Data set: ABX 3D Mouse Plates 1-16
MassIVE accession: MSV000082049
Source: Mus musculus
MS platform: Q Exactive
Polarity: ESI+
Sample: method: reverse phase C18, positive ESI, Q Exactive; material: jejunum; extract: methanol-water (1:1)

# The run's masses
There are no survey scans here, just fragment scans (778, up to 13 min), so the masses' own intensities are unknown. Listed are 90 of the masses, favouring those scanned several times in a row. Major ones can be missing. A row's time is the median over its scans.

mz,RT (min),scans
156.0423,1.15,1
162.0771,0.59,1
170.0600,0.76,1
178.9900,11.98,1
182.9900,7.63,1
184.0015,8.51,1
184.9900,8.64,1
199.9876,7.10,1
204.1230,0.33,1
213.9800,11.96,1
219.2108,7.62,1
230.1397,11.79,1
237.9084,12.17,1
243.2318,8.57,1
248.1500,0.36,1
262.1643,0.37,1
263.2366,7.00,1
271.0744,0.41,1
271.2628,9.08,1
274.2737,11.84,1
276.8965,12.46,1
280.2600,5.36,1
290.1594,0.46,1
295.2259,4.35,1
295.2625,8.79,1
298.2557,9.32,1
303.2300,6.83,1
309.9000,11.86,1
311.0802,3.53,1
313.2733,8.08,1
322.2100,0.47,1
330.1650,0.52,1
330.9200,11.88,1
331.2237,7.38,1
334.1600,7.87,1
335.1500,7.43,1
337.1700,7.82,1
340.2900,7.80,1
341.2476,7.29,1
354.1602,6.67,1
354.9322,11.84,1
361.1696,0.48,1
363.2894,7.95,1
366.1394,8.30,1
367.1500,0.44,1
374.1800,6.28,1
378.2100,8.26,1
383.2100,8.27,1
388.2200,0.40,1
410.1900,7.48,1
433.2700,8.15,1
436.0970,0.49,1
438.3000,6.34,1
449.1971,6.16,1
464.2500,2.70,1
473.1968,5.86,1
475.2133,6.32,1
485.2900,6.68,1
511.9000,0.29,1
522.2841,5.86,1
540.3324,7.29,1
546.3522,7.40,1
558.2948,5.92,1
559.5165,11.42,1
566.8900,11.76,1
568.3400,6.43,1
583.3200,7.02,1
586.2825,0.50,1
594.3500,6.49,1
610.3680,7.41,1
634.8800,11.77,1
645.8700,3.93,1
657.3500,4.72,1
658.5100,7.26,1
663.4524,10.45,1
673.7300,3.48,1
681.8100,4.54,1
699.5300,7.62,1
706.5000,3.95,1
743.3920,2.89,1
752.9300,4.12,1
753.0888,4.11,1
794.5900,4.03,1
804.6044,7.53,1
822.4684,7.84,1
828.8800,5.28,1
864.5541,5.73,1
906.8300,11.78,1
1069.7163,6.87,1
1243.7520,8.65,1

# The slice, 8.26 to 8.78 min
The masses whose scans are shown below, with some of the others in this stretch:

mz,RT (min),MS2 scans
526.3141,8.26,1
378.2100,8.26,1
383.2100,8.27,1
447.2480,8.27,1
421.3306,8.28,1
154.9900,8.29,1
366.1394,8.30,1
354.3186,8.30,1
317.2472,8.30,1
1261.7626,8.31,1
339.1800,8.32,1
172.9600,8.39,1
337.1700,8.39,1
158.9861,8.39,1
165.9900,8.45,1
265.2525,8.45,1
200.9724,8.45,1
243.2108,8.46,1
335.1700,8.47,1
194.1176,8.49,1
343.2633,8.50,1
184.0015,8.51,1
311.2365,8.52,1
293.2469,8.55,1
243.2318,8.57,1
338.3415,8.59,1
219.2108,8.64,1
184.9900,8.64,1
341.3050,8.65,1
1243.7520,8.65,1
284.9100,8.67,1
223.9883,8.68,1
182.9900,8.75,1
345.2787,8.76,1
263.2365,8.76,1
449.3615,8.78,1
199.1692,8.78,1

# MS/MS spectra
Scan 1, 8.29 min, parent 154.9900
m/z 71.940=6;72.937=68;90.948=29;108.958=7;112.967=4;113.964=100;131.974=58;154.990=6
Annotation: Reads as inorganic or metal-containing ion.

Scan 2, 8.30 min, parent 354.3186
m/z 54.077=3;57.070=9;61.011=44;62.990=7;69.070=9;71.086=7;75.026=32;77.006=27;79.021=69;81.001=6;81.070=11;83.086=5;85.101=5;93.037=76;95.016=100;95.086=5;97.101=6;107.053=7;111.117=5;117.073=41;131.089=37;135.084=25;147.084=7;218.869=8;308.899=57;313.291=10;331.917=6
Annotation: Small ions: 97.101 C7H13+, 85.101 C6H13+, 83.086 C6H11+, 81.070 C6H9+, 71.086 C5H11+, 69.070 C5H9+, 57.070 C4H9+.

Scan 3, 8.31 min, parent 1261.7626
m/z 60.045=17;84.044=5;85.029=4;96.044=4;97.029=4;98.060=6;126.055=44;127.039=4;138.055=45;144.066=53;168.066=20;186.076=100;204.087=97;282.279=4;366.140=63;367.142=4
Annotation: Best ion formula, uncertain: C60H113N2O25+. This ion alone may not settle the call.
Annotated peaks:
m/z 366.140 C14H24NO10+
m/z 282.279 C18H36NO+
m/z 204.087 C8H14NO5+
m/z 186.076 C8H12NO4+
m/z 168.066 C8H10NO3+
m/z 144.066 C6H10NO3+
m/z 138.055 C7H8NO2+
m/z 127.039 C6H7O3+
m/z 126.055 C6H8NO2+
m/z 98.060 C5H8NO+
m/z 97.029 C5H5O2+
m/z 96.044 C5H6NO+
m/z 84.044 C4H6NO+
m/z 60.045 C2H6NO+

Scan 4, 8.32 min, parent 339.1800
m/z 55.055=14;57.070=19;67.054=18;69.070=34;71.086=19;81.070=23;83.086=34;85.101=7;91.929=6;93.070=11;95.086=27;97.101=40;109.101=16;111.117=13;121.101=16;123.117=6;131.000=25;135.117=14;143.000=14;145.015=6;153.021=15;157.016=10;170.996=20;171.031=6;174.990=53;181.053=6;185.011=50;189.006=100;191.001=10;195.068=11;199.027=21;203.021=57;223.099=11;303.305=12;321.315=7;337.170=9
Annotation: Best ion formula, uncertain: C18H27O6+. The call may need more than this one scan. Some main peaks are unassigned, so the spectrum may be mixed.

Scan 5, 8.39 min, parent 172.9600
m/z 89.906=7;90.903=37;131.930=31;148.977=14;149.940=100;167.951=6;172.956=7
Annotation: Reads as inorganic or metal-containing ion.

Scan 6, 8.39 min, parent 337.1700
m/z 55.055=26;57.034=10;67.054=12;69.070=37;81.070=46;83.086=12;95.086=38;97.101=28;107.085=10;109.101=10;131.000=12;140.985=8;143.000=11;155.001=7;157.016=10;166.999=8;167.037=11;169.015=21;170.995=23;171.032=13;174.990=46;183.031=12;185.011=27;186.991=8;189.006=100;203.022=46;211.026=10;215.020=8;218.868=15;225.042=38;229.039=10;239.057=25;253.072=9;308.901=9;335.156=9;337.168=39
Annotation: Small ions: 109.101 C8H13+, 107.085 C8H11+, 97.101 C7H13+, 95.086 C7H11+, 83.086 C6H11+, 81.070 C6H9+, 69.070 C5H9+, 67.054 C5H7+, 57.034 C3H5O+, 55.055 C4H7+.

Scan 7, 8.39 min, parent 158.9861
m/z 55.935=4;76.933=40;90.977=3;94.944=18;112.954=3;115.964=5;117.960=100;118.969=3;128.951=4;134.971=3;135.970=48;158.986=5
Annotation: Reads as inorganic or metal-containing ion.

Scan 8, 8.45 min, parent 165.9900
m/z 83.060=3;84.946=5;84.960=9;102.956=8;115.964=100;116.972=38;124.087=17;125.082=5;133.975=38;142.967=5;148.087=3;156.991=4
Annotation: Reads as inorganic or metal-containing ion.

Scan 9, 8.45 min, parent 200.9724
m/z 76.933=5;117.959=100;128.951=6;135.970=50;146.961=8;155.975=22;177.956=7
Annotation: Reads as inorganic or metal-containing ion.

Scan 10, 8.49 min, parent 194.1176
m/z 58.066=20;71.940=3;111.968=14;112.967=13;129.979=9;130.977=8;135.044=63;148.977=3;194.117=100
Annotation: Ion C11H16NO2+, likely [M]+ of C11H16NO2; structure open.
Ranked candidates for C11H16NO2 [M]+:
(4-carboxyphenyl)methyl-trimethylazanium, C[N+](C)(C)Cc1ccc(C(=O)O)cc1 0.51
other 0.49
Annotated peaks:
m/z 194.117 precursor
m/z 135.044 C8H7O2+ (C3H9N lost)
m/z 58.066 C3H8N+

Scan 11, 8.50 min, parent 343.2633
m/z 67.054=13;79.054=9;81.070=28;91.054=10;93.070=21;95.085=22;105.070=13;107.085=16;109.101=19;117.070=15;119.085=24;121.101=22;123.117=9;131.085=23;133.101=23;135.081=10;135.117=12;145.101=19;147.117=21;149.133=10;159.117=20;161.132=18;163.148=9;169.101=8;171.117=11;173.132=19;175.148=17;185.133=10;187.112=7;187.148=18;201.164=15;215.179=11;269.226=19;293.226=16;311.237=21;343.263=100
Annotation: Probably FA 22:6 methyl ester, C23H34O2, as [M+H]+.
Annotated peaks:
m/z 343.263 precursor
m/z 311.237 C22H31O+ (CH4O lost)
m/z 293.226 C22H29+
m/z 269.226 C20H29+ (C3H6O2 lost)
m/z 215.179 C16H23+
m/z 201.164 C15H21+
m/z 187.148 C14H19+
m/z 187.112 C13H15O+
m/z 185.133 C14H17+
m/z 175.148 C13H19+
m/z 173.132 C13H17+
m/z 171.117 C13H15+
m/z 169.101 C13H13+
m/z 163.148 C12H19+
m/z 161.132 C12H17+
m/z 159.117 C12H15+
m/z 149.133 C11H17+
m/z 147.117 C11H15+
m/z 145.101 C11H13+
m/z 135.117 C10H15+
m/z 135.081 C9H11O+
m/z 133.101 C10H13+
m/z 131.085 C10H11+
m/z 123.117 C9H15+
m/z 121.101 C9H13+
m/z 119.085 C9H11+
m/z 117.070 C9H9+
m/z 109.101 C8H13+
m/z 107.085 C8H11+
m/z 105.070 C8H9+
m/z 95.085 C7H11+
m/z 93.070 C7H9+
m/z 91.054 C7H7+
m/z 81.070 C6H9+
m/z 79.054 C6H7+
m/z 67.054 C5H7+

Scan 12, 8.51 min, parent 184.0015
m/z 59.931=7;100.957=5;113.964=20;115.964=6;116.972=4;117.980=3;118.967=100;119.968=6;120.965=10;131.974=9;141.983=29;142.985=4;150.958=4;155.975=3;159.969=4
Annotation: Reads as inorganic or metal-containing ion.

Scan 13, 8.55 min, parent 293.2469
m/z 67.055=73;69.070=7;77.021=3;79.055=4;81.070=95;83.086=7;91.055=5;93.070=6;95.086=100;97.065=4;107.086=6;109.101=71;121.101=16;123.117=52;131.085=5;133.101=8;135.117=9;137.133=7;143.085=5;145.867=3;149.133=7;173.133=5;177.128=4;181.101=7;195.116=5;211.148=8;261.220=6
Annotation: A weak lead: FA 18:3 methyl ester, C19H32O2, [M+H]+.
Annotated peaks:
m/z 177.128 C12H17O+
m/z 149.133 C11H17+
m/z 143.085 C11H11+
m/z 137.133 C10H17+
m/z 135.117 C10H15+
m/z 133.101 C10H13+
m/z 131.085 C10H11+
m/z 123.117 C9H15+
m/z 121.101 C9H13+
m/z 109.101 C8H13+
m/z 107.086 C8H11+
m/z 97.065 C6H9O+
m/z 95.086 C7H11+
m/z 93.070 C7H9+
m/z 91.055 C7H7+
m/z 83.086 C6H11+
m/z 81.070 C6H9+
m/z 69.070 C5H9+
m/z 67.055 C5H7+

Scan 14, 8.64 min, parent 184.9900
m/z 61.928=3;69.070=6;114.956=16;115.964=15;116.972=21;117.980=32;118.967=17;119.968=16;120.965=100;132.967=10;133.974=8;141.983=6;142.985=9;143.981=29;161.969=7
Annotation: Reads as inorganic or metal-containing ion.

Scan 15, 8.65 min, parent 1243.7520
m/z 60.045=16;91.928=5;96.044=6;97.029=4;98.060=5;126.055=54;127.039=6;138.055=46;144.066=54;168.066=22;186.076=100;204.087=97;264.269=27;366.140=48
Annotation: Tentatively iGb4Cer t18:0/16:1, CCCCCCC=CCCCCCCCC(=O)NC(COC1OC(CO)C(OC2OC(CO)C(O)C(OC3OC(CO)C(O)C(OC4OC(CO)C(O)C(O)C4NC(C)=O)C3O)C2O)C(O)C1O)C(O)C(O)CCCCCCCCCCCCCC or a related isomer (C60H110N2O24, [M+H]+). Likely class: Sphingolipids.
Annotated peaks:
m/z 366.140 C14H24NO10+
m/z 264.269 C18H34N+
m/z 204.087 C8H14NO5+
m/z 186.076 C8H12NO4+
m/z 168.066 C8H10NO3+
m/z 144.066 C6H10NO3+
m/z 138.055 C7H8NO2+
m/z 127.039 C6H7O3+
m/z 126.055 C6H8NO2+
m/z 98.060 C5H8NO+
m/z 96.044 C5H6NO+
m/z 60.045 C2H6NO+

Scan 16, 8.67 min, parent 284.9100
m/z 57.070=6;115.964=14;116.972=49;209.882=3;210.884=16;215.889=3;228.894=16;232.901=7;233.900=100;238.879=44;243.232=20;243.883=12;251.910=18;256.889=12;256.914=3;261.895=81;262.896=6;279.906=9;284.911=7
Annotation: Reads as inorganic or metal-containing ion.

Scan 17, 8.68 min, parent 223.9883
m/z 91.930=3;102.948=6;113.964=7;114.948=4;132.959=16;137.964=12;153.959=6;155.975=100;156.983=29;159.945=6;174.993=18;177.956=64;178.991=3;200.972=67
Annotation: Reads as inorganic or metal-containing ion.

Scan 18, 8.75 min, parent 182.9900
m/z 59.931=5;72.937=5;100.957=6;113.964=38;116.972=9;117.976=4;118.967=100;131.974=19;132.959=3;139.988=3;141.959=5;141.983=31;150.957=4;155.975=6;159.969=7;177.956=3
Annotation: Reads as inorganic or metal-containing ion.

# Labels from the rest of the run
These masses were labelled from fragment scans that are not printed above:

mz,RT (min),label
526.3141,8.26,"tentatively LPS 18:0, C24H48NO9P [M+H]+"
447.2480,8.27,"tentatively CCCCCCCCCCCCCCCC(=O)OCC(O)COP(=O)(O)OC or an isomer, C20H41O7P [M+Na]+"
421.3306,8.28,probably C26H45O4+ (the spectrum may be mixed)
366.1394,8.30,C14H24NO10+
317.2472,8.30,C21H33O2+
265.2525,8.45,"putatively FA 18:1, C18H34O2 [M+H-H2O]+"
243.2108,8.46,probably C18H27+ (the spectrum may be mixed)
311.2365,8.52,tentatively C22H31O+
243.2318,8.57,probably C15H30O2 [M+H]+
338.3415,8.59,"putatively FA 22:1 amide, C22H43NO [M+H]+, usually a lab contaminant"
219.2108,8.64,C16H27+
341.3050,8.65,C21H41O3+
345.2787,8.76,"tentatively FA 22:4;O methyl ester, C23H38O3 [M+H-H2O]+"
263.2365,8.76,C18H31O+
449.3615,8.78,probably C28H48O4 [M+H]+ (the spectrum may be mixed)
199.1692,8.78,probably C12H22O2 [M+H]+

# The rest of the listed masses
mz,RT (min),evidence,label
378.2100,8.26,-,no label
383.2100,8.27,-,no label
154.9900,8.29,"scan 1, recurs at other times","probably an inorganic or metal-containing ion (perhaps background, or a peak's tail)"
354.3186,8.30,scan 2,no label
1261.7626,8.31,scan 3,tentatively C60H113N2O25+
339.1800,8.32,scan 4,tentatively C18H27O6+ (the spectrum may be mixed)
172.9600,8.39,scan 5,probably an inorganic or metal-containing ion
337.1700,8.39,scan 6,no label
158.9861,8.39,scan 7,probably an inorganic or metal-containing ion
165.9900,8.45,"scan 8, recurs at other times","probably an inorganic or metal-containing ion (perhaps background, or a peak's tail)"
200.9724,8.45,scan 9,probably an inorganic or metal-containing ion
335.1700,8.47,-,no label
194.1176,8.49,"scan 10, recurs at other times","probably C11H16NO2 [M]+ (perhaps background, or a peak's tail)"
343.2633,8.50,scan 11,"likely FA 22:6 methyl ester, C23H34O2 [M+H]+"
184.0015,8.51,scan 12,probably an inorganic or metal-containing ion
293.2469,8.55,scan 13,"tentatively FA 18:3 methyl ester, C19H32O2 [M+H]+"
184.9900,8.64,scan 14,probably an inorganic or metal-containing ion
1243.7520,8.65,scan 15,"tentatively iGb4Cer t18:0/16:1 or an isomer, C60H110N2O24 [M+H]+"
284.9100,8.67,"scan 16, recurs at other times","probably an inorganic or metal-containing ion (perhaps background, or a peak's tail)"
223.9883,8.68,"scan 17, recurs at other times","probably an inorganic or metal-containing ion (perhaps background, or a peak's tail)"
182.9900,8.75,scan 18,probably an inorganic or metal-containing ion